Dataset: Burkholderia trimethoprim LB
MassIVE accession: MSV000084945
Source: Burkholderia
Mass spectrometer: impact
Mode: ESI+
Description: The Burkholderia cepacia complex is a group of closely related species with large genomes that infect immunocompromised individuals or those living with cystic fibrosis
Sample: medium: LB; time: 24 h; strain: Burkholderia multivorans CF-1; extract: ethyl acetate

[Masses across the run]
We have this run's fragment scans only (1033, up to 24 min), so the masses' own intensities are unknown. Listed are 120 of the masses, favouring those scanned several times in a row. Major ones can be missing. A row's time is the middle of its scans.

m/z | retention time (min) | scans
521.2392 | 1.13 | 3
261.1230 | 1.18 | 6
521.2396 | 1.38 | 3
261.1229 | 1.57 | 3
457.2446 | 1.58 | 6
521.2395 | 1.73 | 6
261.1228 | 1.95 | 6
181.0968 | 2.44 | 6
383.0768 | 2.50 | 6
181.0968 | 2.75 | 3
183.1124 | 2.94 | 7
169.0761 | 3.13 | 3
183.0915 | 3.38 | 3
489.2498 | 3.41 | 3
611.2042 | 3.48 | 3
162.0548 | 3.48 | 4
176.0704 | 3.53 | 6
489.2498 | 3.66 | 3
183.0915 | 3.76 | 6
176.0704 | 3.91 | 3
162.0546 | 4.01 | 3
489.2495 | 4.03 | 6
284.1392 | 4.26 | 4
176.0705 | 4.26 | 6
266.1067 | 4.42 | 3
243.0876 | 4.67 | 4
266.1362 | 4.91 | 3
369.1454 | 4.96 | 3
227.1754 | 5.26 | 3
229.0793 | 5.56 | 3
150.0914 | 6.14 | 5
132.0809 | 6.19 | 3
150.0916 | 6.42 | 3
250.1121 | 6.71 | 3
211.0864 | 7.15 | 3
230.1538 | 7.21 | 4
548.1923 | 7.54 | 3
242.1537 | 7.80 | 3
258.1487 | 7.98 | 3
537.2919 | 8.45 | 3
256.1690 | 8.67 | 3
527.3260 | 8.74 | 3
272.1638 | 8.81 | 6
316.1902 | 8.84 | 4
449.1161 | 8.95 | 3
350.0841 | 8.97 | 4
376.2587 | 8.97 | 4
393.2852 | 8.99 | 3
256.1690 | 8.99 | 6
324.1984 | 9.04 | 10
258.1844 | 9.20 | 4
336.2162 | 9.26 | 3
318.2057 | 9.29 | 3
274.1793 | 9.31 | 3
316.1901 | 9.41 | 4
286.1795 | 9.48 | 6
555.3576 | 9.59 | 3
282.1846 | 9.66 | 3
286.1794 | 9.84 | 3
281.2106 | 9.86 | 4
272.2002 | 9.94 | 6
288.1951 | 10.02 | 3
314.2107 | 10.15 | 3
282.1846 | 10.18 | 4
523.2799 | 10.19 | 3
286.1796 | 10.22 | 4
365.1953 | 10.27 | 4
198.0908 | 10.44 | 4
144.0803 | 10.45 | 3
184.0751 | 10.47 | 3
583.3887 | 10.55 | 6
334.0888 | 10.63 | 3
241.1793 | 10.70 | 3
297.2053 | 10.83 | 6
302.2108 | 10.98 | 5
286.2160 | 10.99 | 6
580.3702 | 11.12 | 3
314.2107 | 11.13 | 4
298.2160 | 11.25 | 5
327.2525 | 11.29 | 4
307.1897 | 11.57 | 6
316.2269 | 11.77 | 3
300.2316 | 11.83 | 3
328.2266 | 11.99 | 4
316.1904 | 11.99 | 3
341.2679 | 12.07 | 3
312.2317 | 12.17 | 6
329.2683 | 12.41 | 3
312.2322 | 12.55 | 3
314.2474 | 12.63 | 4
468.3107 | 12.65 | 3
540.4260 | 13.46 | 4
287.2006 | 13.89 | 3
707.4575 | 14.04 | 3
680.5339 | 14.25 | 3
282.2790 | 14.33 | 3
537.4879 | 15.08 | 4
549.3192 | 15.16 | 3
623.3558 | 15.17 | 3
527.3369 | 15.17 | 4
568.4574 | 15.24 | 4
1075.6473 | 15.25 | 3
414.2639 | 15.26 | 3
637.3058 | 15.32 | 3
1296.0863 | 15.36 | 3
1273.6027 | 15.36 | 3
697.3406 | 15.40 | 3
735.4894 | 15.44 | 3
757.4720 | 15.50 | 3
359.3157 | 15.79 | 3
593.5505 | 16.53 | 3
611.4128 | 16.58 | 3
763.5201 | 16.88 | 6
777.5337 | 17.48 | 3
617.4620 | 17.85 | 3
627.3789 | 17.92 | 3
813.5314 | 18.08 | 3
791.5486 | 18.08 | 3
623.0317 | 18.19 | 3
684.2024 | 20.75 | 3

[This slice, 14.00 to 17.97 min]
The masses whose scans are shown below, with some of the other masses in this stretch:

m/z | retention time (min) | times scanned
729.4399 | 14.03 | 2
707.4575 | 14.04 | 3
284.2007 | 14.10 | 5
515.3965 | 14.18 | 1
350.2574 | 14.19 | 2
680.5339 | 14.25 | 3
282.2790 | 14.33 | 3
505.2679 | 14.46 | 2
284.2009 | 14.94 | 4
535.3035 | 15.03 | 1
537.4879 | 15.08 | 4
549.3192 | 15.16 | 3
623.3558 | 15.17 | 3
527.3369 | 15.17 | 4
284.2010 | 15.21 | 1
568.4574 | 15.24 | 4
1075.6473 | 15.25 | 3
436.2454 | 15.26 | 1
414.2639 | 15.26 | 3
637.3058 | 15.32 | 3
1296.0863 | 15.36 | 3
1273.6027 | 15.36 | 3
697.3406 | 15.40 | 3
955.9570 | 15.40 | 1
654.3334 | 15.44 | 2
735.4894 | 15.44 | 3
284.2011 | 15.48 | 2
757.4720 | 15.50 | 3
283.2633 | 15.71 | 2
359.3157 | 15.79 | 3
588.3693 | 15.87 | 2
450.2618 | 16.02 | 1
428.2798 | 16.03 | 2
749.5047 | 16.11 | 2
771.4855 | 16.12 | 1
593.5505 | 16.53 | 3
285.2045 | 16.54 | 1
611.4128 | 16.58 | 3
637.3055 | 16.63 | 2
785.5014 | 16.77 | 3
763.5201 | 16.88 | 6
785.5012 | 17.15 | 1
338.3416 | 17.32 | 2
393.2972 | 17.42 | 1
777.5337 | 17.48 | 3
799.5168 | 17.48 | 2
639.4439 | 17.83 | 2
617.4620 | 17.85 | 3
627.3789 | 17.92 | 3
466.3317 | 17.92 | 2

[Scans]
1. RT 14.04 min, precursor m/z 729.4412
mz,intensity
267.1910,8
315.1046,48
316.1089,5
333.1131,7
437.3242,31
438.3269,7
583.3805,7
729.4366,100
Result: Ion C36H66NaO13+, likely [M+Na]+ of C36H66O13; structure open. Estimated probability 0.98.
Chance of each structure for C36H66O13 [M+Na]+: CCCCCCCCCCCC(CC(=O)OC(CCCCCCC)CC(=O)O)OC1OC(C)C(O)C(O)C1OC1OC(C)C(O)C(O)C1O (in silico) (0.19); not listed (0.81)
Annotated peaks: m/z 729.4366 C36H66NaO13+ precursor; m/z 583.3805 C30H56NaO9+; m/z 333.1131 C21H17O4+; m/z 315.1046 C12H20NaO8+

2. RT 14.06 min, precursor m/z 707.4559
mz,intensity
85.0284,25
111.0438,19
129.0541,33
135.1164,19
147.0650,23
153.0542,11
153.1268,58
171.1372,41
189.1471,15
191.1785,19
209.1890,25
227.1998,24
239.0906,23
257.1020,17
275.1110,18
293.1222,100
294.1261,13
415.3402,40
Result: Elutes with scan 1, and together they fit one molecule, C36H66O13, as [M+Na]+ there and [M+H]+ here. That would make the ion C36H67O13+.
Chance of each structure for C36H66O13 [M+H]+: CCCCCCCCCCCC(CC(=O)OC(CCCCCCC)CC(=O)O)OC1OC(C)C(O)C(O)C1OC1OC(C)C(O)C(O)C1O (in silico) (0.09); CCCCCCCCCCCC(CC(=O)O)OC(=O)CC(CCCCCCC)OC1OC(C)C(O)C(O)C1OC1OC(C)C(O)C(O)C1O (in silico) (0.05); not listed (0.86)
Annotated peaks: m/z 415.3402 C24H47O5+; m/z 293.1222 C12H21O8+; m/z 275.1110 C12H19O7+; m/z 257.1020 C12H17O6+; m/z 239.0906 C12H15O5+; m/z 227.1998 C14H27O2+; m/z 209.1890 C14H25O+; m/z 191.1785 C14H23+; m/z 171.1372 C10H19O2+; m/z 153.1268 C10H17O+; m/z 153.0542 C8H9O3+; m/z 147.0650 C6H11O4+; m/z 135.1164 C10H15+; m/z 129.0541 C6H9O3+; m/z 111.0438 C6H7O2+; m/z 85.0284 C4H5O2+

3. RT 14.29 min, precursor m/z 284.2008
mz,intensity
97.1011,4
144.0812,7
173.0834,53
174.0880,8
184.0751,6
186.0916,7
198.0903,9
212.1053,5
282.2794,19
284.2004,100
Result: [M+H]+ of C19H25NO; best candidate, uncertain: 3-methyl-2-[(E)-non-2-enyl]-1H-quinolin-4-one, CCCCCCC=CCc1[nH]c2ccccc2c(=O)c1C. Estimated probability 0.59.
Chance of each structure for C19H25NO [M+H]+: 3-methyl-2-[(E)-non-2-enyl]-1H-quinolin-4-one, CCCCCCC=CCc1[nH]c2ccccc2c(=O)c1C (0.59); 2-methyl-3-[(Z)-non-2-enyl]-1H-quinolin-4-one, CCCCCCC=CCc1c(C)[nH]c2ccccc2c1=O (0.06); not listed (0.35)
Annotated peaks: m/z 284.2004 C19H26NO+ precursor; m/z 198.0903 C13H12NO+; m/z 186.0916 C12H12NO+; m/z 184.0751 C12H10NO+; m/z 173.0834 C11H11NO+•; m/z 144.0812 C10H10N+; m/z 97.1011 C7H13+

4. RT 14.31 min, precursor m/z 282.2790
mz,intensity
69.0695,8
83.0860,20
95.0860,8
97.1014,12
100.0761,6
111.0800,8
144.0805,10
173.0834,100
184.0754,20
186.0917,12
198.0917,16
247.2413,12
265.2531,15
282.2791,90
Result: The ion is C18H36NO+.

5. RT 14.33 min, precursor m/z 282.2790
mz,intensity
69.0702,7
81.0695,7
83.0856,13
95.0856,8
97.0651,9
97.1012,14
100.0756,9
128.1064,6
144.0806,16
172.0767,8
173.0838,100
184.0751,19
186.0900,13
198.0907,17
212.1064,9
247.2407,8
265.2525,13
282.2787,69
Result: The ion is C18H36NO+. Some main peaks are unassigned, so the spectrum may be mixed.

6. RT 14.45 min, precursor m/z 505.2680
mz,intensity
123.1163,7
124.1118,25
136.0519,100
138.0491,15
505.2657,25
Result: By mass alone: 124.1118 C8H14N+, 123.1163 C9H15+.

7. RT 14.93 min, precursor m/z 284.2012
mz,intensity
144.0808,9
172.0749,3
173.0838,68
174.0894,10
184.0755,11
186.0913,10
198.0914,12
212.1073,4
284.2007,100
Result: [M+H]+ of C19H25NO; best candidate, uncertain: 3-methyl-2-[(E)-non-2-enyl]-1H-quinolin-4-one, CCCCCCC=CCc1[nH]c2ccccc2c(=O)c1C. Estimated probability 0.62.
Chance of each structure for C19H25NO [M+H]+: 3-methyl-2-[(E)-non-2-enyl]-1H-quinolin-4-one, CCCCCCC=CCc1[nH]c2ccccc2c(=O)c1C (0.62); 2-methyl-3-[(Z)-non-2-enyl]-1H-quinolin-4-one, CCCCCCC=CCc1c(C)[nH]c2ccccc2c1=O (0.06); not listed (0.32)
Annotated peaks: m/z 284.2007 C19H26NO+ precursor; m/z 212.1073 C14H14NO+; m/z 198.0914 C13H12NO+; m/z 186.0913 C12H12NO+; m/z 184.0755 C12H10NO+; m/z 173.0838 C11H11NO+•; m/z 172.0749 C11H10NO+; m/z 144.0808 C10H10N+

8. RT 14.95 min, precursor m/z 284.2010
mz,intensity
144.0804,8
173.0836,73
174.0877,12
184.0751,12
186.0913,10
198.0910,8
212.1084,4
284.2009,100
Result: [M+H]+ of C19H25NO; best candidate, uncertain: 3-methyl-2-[(E)-non-2-enyl]-1H-quinolin-4-one, CCCCCCC=CCc1[nH]c2ccccc2c(=O)c1C. Estimated probability 0.61.
Chance of each structure for C19H25NO [M+H]+: 3-methyl-2-[(E)-non-2-enyl]-1H-quinolin-4-one, CCCCCCC=CCc1[nH]c2ccccc2c(=O)c1C (0.61); 2-methyl-3-[(Z)-non-2-enyl]-1H-quinolin-4-one, CCCCCCC=CCc1c(C)[nH]c2ccccc2c1=O (0.06); not listed (0.33)
Annotated peaks: m/z 284.2009 C19H26NO+ precursor; m/z 198.0910 C13H12NO+; m/z 186.0913 C12H12NO+; m/z 184.0751 C12H10NO+; m/z 173.0836 C11H11NO+•; m/z 144.0804 C10H10N+

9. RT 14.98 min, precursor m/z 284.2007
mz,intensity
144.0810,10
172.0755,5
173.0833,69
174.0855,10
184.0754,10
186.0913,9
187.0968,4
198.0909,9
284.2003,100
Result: [M+H]+ of C19H25NO; best candidate, uncertain: 3-methyl-2-[(E)-non-2-enyl]-1H-quinolin-4-one, CCCCCCC=CCc1[nH]c2ccccc2c(=O)c1C. Estimated probability 0.62. Likely class: Quinolines and derivatives.
Chance of each structure for C19H25NO [M+H]+: 3-methyl-2-[(E)-non-2-enyl]-1H-quinolin-4-one, CCCCCCC=CCc1[nH]c2ccccc2c(=O)c1C (0.62); 2-methyl-3-[(Z)-non-2-enyl]-1H-quinolin-4-one, CCCCCCC=CCc1c(C)[nH]c2ccccc2c1=O (0.06); not listed (0.32)
Annotated peaks: m/z 284.2003 C19H26NO+ precursor; m/z 198.0909 C13H12NO+; m/z 186.0913 C12H12NO+; m/z 184.0754 C12H10NO+; m/z 173.0833 C11H11NO+•; m/z 172.0755 C11H10NO+; m/z 144.0810 C10H10N+

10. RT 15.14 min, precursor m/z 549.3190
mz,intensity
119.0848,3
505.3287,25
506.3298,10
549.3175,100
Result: Ion C32H46NaO6+, likely [M+Na]+ of C32H46O6; structure open. A better scan would help confirm this. Estimated probability 0.84.
Annotated peaks: m/z 549.3175 C32H46NaO6+ precursor; m/z 505.3287 C31H46NaO4+; m/z 119.0848 C9H11+

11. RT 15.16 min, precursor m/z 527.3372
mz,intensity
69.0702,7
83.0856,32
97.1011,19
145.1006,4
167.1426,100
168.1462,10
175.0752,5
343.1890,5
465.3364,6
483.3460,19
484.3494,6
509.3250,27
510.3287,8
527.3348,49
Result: Appears at about the same time as scan 10, and the two masses fit one molecule, C32H46O6, as [M+Na]+ there and [M+H]+ here. That would make the ion C32H47O6+.
Annotated peaks: m/z 527.3348 C32H47O6+ precursor; m/z 509.3250 C32H45O5+; m/z 483.3460 C31H47O4+; m/z 465.3364 C31H45O3+; m/z 343.1890 C21H27O4+; m/z 175.0752 C11H11O2+; m/z 167.1426 C11H19O+; m/z 145.1006 C11H13+; m/z 97.1011 C7H13+; m/z 83.0856 C6H11+; m/z 69.0702 C5H9+

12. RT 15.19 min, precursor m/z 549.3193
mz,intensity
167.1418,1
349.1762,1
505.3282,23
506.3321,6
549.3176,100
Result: Ion C32H46NaO6+, likely [M+Na]+ of C32H46O6; structure open. Estimated probability 0.90.
Annotated peaks: m/z 549.3176 C32H46NaO6+ precursor; m/z 505.3282 C31H46NaO4+; m/z 349.1762 C21H26NaO3+

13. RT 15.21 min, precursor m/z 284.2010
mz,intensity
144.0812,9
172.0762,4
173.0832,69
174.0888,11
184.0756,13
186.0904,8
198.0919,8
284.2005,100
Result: [M+H]+ of C19H25NO; best candidate, uncertain: 3-methyl-2-[(E)-non-2-enyl]-1H-quinolin-4-one, CCCCCCC=CCc1[nH]c2ccccc2c(=O)c1C. Estimated probability 0.62.
Chance of each structure for C19H25NO [M+H]+: 3-methyl-2-[(E)-non-2-enyl]-1H-quinolin-4-one, CCCCCCC=CCc1[nH]c2ccccc2c(=O)c1C (0.62); 2-methyl-3-[(Z)-non-2-enyl]-1H-quinolin-4-one, CCCCCCC=CCc1c(C)[nH]c2ccccc2c1=O (0.06); not listed (0.32)
Annotated peaks: m/z 284.2005 C19H26NO+ precursor; m/z 198.0919 C13H12NO+; m/z 186.0904 C12H12NO+; m/z 184.0756 C12H10NO+; m/z 173.0832 C11H11NO+•; m/z 172.0762 C11H10NO+; m/z 144.0812 C10H10N+

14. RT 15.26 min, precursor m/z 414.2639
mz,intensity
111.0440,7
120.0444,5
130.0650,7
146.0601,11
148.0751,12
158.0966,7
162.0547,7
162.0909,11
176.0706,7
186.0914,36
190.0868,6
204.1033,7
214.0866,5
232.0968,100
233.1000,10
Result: Tentative composition C25H36NO4+. Estimated probability 0.54.
Annotated peaks: m/z 232.0968 C13H14NO3+; m/z 214.0866 C13H12NO2+; m/z 190.0868 C11H12NO2+; m/z 186.0914 C12H12NO+; m/z 176.0706 C10H10NO2+; m/z 162.0909 C10H12NO+; m/z 162.0547 C9H8NO2+; m/z 158.0966 C11H12N+; m/z 148.0751 C9H10NO+; m/z 146.0601 C9H8NO+; m/z 130.0650 C9H8N+; m/z 120.0444 C7H6NO+; m/z 111.0440 C6H7O2+

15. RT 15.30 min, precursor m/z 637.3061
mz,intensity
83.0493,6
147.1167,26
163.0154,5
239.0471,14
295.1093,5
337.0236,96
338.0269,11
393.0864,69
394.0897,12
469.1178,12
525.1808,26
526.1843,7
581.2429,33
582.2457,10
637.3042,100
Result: Tentative composition C33H51O8P2+. Estimated probability 0.58.
Chance of each structure for C33H50O8P2 [M+H]+: CC(C)(C)c1ccc(OP2(=O)OCC3(CO2)COP(=O)(Oc2ccc(C(C)(C)C)cc2C(C)(C)C)OC3)c(C(C)(C)C)c1 (0.47); not listed (0.53)
Annotated peaks: m/z 637.3042 C33H51O8P2+ precursor; m/z 581.2429 C29H43O8P2+; m/z 525.1808 C25H35O8P2+; m/z 469.1178 C21H27O8P2+; m/z 393.0864 C15H23O8P2+; m/z 337.0236 C11H15O8P2+; m/z 295.1093 C15H20O4P+; m/z 239.0471 C11H12O4P+; m/z 163.0154 C5H8O4P+; m/z 147.1167 C11H15+; m/z 83.0493 C5H7O+

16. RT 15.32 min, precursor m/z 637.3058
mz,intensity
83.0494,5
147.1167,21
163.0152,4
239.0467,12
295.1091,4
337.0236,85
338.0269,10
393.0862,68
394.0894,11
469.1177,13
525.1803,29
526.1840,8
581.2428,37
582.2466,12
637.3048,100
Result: Tentative composition C33H51O8P2+. Estimated probability 0.58.
Chance of each structure for C33H50O8P2 [M+H]+: CC(C)(C)c1ccc(OP2(=O)OCC3(CO2)COP(=O)(Oc2ccc(C(C)(C)C)cc2C(C)(C)C)OC3)c(C(C)(C)C)c1 (0.47); not listed (0.53)
Annotated peaks: m/z 637.3048 C33H51O8P2+ precursor; m/z 581.2428 C29H43O8P2+; m/z 525.1803 C25H35O8P2+; m/z 469.1177 C21H27O8P2+; m/z 393.0862 C15H23O8P2+; m/z 337.0236 C11H15O8P2+; m/z 295.1091 C15H20O4P+; m/z 239.0467 C11H12O4P+; m/z 163.0152 C5H8O4P+; m/z 147.1167 C11H15+; m/z 83.0494 C5H7O+

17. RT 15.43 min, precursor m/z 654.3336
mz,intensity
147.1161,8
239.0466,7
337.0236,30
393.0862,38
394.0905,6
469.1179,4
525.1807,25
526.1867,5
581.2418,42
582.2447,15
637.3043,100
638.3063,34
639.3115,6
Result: [M+NH4]+ of C33H50O8P2; best candidate, uncertain: CC(C)(C)c1ccc(OP2(=O)OCC3(CO2)COP(=O)(Oc2ccc(C(C)(C)C)cc2C(C)(C)C)OC3)c(C(C)(C)C)c1. A better scan would help confirm this. Estimated probability 0.53.
Chance of each structure for C33H50O8P2 [M+NH4]+: CC(C)(C)c1ccc(OP2(=O)OCC3(CO2)COP(=O)(Oc2ccc(C(C)(C)C)cc2C(C)(C)C)OC3)c(C(C)(C)C)c1 (0.53); not listed (0.47)
Annotated peaks: m/z 637.3043 C33H51O8P2+; m/z 581.2418 C29H43O8P2+; m/z 525.1807 C25H35O8P2+; m/z 469.1179 C21H27O8P2+; m/z 393.0862 C15H23O8P2+; m/z 337.0236 C11H15O8P2+; m/z 239.0466 C11H12O4P+; m/z 147.1161 C11H15+

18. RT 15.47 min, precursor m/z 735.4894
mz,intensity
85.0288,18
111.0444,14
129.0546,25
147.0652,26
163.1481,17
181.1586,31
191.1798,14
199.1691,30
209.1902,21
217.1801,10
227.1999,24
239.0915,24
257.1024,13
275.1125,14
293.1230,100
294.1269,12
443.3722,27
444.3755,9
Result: Ion C38H71O13+, likely [M+H]+ of C38H70O13; structure open. Estimated probability 1.00.
Chance of each structure for C38H70O13 [M+H]+: CCCCCCCCCCCC(CC(=O)OC(CCCCCCCCC)CC(=O)O)OC1OC(C)C(O)C(O)C1OC1OC(C)C(O)C(O)C1O (in silico) (0.12); CCCCCCCCCCCC(CC(=O)O)OC(=O)CC(CCCCCCCCC)OC1OC(C)C(O)C(O)C1OC1OC(C)C(O)C(O)C1O (in silico) (0.06); not listed (0.82)
Annotated peaks: m/z 443.3722 C26H51O5+; m/z 293.1230 C12H21O8+; m/z 275.1125 C12H19O7+; m/z 257.1024 C12H17O6+; m/z 239.0915 C12H15O5+; m/z 227.1999 C14H27O2+; m/z 217.1801 C12H25O3+; m/z 209.1902 C14H25O+; m/z 199.1691 C12H23O2+; m/z 191.1798 C14H23+; m/z 181.1586 C12H21O+; m/z 163.1481 C12H19+; m/z 147.0652 C6H11O4+; m/z 129.0546 C6H9O3+; m/z 111.0444 C6H7O2+; m/z 85.0288 C4H5O2+

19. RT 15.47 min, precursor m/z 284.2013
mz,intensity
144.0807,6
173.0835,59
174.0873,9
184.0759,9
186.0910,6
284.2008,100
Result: [M+H]+ of C19H25NO; best candidate, uncertain: 3-methyl-2-[(E)-non-2-enyl]-1H-quinolin-4-one, CCCCCCC=CCc1[nH]c2ccccc2c(=O)c1C. Estimated probability 0.60.
Chance of each structure for C19H25NO [M+H]+: 3-methyl-2-[(E)-non-2-enyl]-1H-quinolin-4-one, CCCCCCC=CCc1[nH]c2ccccc2c(=O)c1C (0.60); 2-methyl-3-[(Z)-non-2-enyl]-1H-quinolin-4-one, CCCCCCC=CCc1c(C)[nH]c2ccccc2c1=O (0.06); not listed (0.34)
Annotated peaks: m/z 284.2008 C19H26NO+ precursor; m/z 186.0910 C12H12NO+; m/z 184.0759 C12H10NO+; m/z 173.0835 C11H11NO+•; m/z 144.0807 C10H10N+

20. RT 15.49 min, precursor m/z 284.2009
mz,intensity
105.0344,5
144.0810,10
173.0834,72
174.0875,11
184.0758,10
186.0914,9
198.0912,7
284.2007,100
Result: [M+H]+ of C19H25NO; best candidate, uncertain: 3-methyl-2-[(E)-non-2-enyl]-1H-quinolin-4-one, CCCCCCC=CCc1[nH]c2ccccc2c(=O)c1C. Estimated probability 0.61.
Chance of each structure for C19H25NO [M+H]+: 3-methyl-2-[(E)-non-2-enyl]-1H-quinolin-4-one, CCCCCCC=CCc1[nH]c2ccccc2c(=O)c1C (0.61); 2-methyl-3-[(Z)-non-2-enyl]-1H-quinolin-4-one, CCCCCCC=CCc1c(C)[nH]c2ccccc2c1=O (0.06); not listed (0.33)
Annotated peaks: m/z 284.2007 C19H26NO+ precursor; m/z 198.0912 C13H12NO+; m/z 186.0914 C12H12NO+; m/z 184.0758 C12H10NO+; m/z 173.0834 C11H11NO+•; m/z 144.0810 C10H10N+; m/z 105.0344 C7H5O+

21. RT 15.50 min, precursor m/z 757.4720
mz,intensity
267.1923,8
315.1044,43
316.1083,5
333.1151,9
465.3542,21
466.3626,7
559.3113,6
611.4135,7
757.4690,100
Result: Comes out with scan 18, and together they fit one molecule, C38H70O13, as [M+H]+ there and [M+Na]+ here. So this ion is probably C38H70NaO13+.
Chance of each structure for C38H70O13 [M+Na]+: CCCCCCCCCCCC(CC(=O)OC(CCCCCCCCC)CC(=O)O)OC1OC(C)C(O)C(O)C1OC1OC(C)C(O)C(O)C1O (in silico) (0.21); not listed (0.79)
Annotated peaks: m/z 757.4690 C38H70NaO13+ precursor; m/z 559.3113 C28H47O11+; m/z 465.3542 C26H50NaO5+; m/z 333.1151 C12H22NaO9+; m/z 315.1044 C12H20NaO8+; m/z 267.1923 C14H28NaO3+

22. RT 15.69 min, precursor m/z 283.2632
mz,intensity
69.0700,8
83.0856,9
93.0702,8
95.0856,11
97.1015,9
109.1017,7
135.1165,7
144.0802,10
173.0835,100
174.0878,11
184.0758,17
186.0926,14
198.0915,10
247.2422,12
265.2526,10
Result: Ion C18H35O2+, likely [M+H]+ of C18H34O2; structure open. Some main peaks are unassigned, so the spectrum may be mixed.

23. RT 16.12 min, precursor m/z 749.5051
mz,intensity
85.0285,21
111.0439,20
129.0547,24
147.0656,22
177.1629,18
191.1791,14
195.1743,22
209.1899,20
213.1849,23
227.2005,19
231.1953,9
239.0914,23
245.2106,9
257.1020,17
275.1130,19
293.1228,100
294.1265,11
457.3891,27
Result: Ion C39H73O13+, likely [M+H]+ of C39H72O13; structure open. Estimated probability 1.00.
Chance of each structure for C39H72O13 [M+H]+: CCCCCCCCCCCC(CC(=O)OC(CCCCCCCCCC)CC(=O)O)OC1OC(C)C(O)C(O)C1OC1OC(C)C(O)C(O)C1O (in silico) (0.11); CCCCCCCCCCCC(CC(=O)O)OC(=O)CC(CCCCCCCCCC)OC1OC(C)C(O)C(O)C1OC1OC(C)C(O)C(O)C1O (in silico) (0.06); not listed (0.83)
Annotated peaks: m/z 457.3891 C27H53O5+; m/z 293.1228 C12H21O8+; m/z 275.1130 C12H19O7+; m/z 257.1020 C12H17O6+; m/z 245.2106 C14H29O3+; m/z 239.0914 C12H15O5+; m/z 231.1953 C13H27O3+; m/z 227.2005 C14H27O2+; m/z 213.1849 C13H25O2+; m/z 209.1899 C14H25O+; m/z 195.1743 C13H23O+; m/z 191.1791 C14H23+; m/z 177.1629 C13H21+; m/z 147.0656 C6H11O4+; m/z 129.0547 C6H9O3+; m/z 111.0439 C6H7O2+; m/z 85.0285 C4H5O2+

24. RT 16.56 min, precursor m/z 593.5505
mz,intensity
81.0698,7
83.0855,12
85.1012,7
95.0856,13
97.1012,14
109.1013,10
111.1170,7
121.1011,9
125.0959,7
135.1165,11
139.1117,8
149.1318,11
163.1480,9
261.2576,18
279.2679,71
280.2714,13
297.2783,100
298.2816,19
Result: The ion is C38H73O4+. Estimated probability 0.98.
Annotated peaks: m/z 297.2783 C19H37O2+; m/z 279.2679 C19H35O+; m/z 261.2576 C19H33+; m/z 163.1480 C12H19+; m/z 149.1318 C11H17+; m/z 139.1117 C9H15O+; m/z 135.1165 C10H15+; m/z 125.0959 C8H13O+; m/z 121.1011 C9H13+; m/z 111.1170 C8H15+; m/z 109.1013 C8H13+; m/z 97.1012 C7H13+; m/z 95.0856 C7H11+; m/z 85.1012 C6H13+; m/z 83.0855 C6H11+; m/z 81.0698 C6H9+

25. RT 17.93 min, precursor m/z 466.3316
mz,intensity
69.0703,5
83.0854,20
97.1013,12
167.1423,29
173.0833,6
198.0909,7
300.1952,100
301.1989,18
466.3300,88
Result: Tentative composition C30H44NO3+. Estimated probability 0.50.
Annotated peaks: m/z 466.3300 C30H44NO3+ precursor; m/z 300.1952 C19H26NO2+; m/z 198.0909 C13H12NO+; m/z 167.1423 C11H19O+; m/z 97.1013 C7H13+; m/z 83.0854 C6H11+; m/z 69.0703 C5H9+

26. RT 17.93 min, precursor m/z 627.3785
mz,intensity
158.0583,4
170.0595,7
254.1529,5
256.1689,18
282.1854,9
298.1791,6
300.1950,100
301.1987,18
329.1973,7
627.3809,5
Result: Tentative formulas, best first: C31H55N4O7S+ 0.21.

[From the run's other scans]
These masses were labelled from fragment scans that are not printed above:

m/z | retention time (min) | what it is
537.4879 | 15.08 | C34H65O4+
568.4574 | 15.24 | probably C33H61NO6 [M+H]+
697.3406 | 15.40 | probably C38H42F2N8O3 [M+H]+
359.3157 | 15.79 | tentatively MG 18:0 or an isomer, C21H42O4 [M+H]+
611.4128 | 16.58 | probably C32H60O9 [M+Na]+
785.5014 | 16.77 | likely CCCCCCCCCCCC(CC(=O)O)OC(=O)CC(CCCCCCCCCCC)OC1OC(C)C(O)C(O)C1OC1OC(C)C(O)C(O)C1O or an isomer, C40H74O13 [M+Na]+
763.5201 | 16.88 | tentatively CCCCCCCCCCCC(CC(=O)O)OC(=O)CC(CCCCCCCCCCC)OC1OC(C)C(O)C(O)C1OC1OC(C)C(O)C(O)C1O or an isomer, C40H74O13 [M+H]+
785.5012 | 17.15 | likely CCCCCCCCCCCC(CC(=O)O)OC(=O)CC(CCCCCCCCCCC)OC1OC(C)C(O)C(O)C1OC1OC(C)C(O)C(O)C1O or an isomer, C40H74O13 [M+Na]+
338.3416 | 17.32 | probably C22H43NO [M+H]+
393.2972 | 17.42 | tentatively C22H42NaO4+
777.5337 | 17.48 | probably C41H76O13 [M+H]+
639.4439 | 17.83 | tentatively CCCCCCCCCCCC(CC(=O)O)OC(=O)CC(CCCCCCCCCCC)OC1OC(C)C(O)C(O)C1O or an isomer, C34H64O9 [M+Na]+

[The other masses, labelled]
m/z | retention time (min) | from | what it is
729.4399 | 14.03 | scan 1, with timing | probably [M+Na]+ of the molecule that gives 707.4575 (C36H66O13)
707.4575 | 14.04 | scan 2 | probably C36H66O13 [M+H]+
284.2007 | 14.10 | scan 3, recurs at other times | tentatively 3-methyl-2-[(E)-non-2-enyl]-1H-quinolin-4-one, C19H25NO [M+H]+ (perhaps background, or a peak's tail)
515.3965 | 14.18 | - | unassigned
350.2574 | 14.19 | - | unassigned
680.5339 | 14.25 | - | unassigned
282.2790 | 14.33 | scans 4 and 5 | probably C18H36NO+
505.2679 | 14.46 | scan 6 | unassigned
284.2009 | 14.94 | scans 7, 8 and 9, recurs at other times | tentatively 3-methyl-2-[(E)-non-2-enyl]-1H-quinolin-4-one, C19H25NO [M+H]+ (perhaps background, or a peak's tail)
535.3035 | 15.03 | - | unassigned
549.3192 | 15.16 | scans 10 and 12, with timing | probably [M+Na]+ of the molecule that gives 527.3369 (C32H46O6)
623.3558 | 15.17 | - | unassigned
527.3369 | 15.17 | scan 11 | probably C32H46O6 [M+H]+
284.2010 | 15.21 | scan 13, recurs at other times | tentatively 3-methyl-2-[(E)-non-2-enyl]-1H-quinolin-4-one, C19H25NO [M+H]+ (perhaps background, or a peak's tail)
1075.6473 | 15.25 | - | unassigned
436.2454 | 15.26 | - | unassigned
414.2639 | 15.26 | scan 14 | tentatively C25H36NO4+
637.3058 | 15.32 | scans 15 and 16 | tentatively C33H51O8P2+
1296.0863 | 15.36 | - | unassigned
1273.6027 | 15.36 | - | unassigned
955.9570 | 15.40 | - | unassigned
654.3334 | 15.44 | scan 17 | tentatively CC(C)(C)c1ccc(OP2(=O)OCC3(CO2)COP(=O)(Oc2ccc(C(C)(C)C)cc2C(C)(C)C)OC3)c(C(C)(C)C)c1, C33H50O8P2 [M+NH4]+, usually a lab contaminant
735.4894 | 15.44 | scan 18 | probably C38H70O13 [M+H]+
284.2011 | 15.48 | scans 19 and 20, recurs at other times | tentatively 3-methyl-2-[(E)-non-2-enyl]-1H-quinolin-4-one, C19H25NO [M+H]+ (perhaps background, or a peak's tail)
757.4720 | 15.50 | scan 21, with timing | probably [M+Na]+ of the molecule that gives 735.4894 (C38H70O13)
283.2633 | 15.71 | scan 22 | probably C18H34O2 [M+H]+ (the spectrum may be mixed)
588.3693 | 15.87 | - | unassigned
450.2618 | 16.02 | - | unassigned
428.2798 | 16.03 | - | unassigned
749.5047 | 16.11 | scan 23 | probably C39H72O13 [M+H]+
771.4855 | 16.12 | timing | probably [M+Na]+ of the molecule that gives 749.5047 (C39H72O13)
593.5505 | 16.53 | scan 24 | C38H73O4+
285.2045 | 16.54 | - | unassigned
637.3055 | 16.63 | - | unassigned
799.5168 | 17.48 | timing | probably [M+Na]+ of the molecule that gives 777.5337 (C41H76O13)
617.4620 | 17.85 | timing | probably [M+H]+ of the molecule that gives 639.4439 (C34H64O9)
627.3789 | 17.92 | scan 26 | unassigned
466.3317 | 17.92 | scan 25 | tentatively C30H44NO3+

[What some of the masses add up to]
- At 14.04 min, 2 masses probably come from one molecule, C36H66O13: 707.4575 [M+H]+ and 729.4399 [M+Na]+.
- At 15.17 min, 2 masses probably come from one molecule, C32H46O6: 527.3369 [M+H]+ and 549.3192 [M+Na]+.
- At 15.44 min, 2 masses probably come from one molecule, C38H70O13: 735.4894 [M+H]+ and 757.4720 [M+Na]+.
- At 16.11 min, 2 masses probably come from one molecule, C39H72O13: 749.5047 [M+H]+ and 771.4855 [M+Na]+.
- At 17.48 min, 2 masses probably come from one molecule, C41H76O13: 777.5337 [M+H]+ and 799.5168 [M+Na]+.
- At 17.83 min, 2 masses probably come from one molecule, tentatively CCCCCCCCCCCC(CC(=O)O)OC(=O)CC(CCCCCCCCCCC)OC1OC(C)C(O)C(O)C1O or an isomer (C34H64O9): 639.4439 [M+Na]+ and 617.4620 [M+H]+.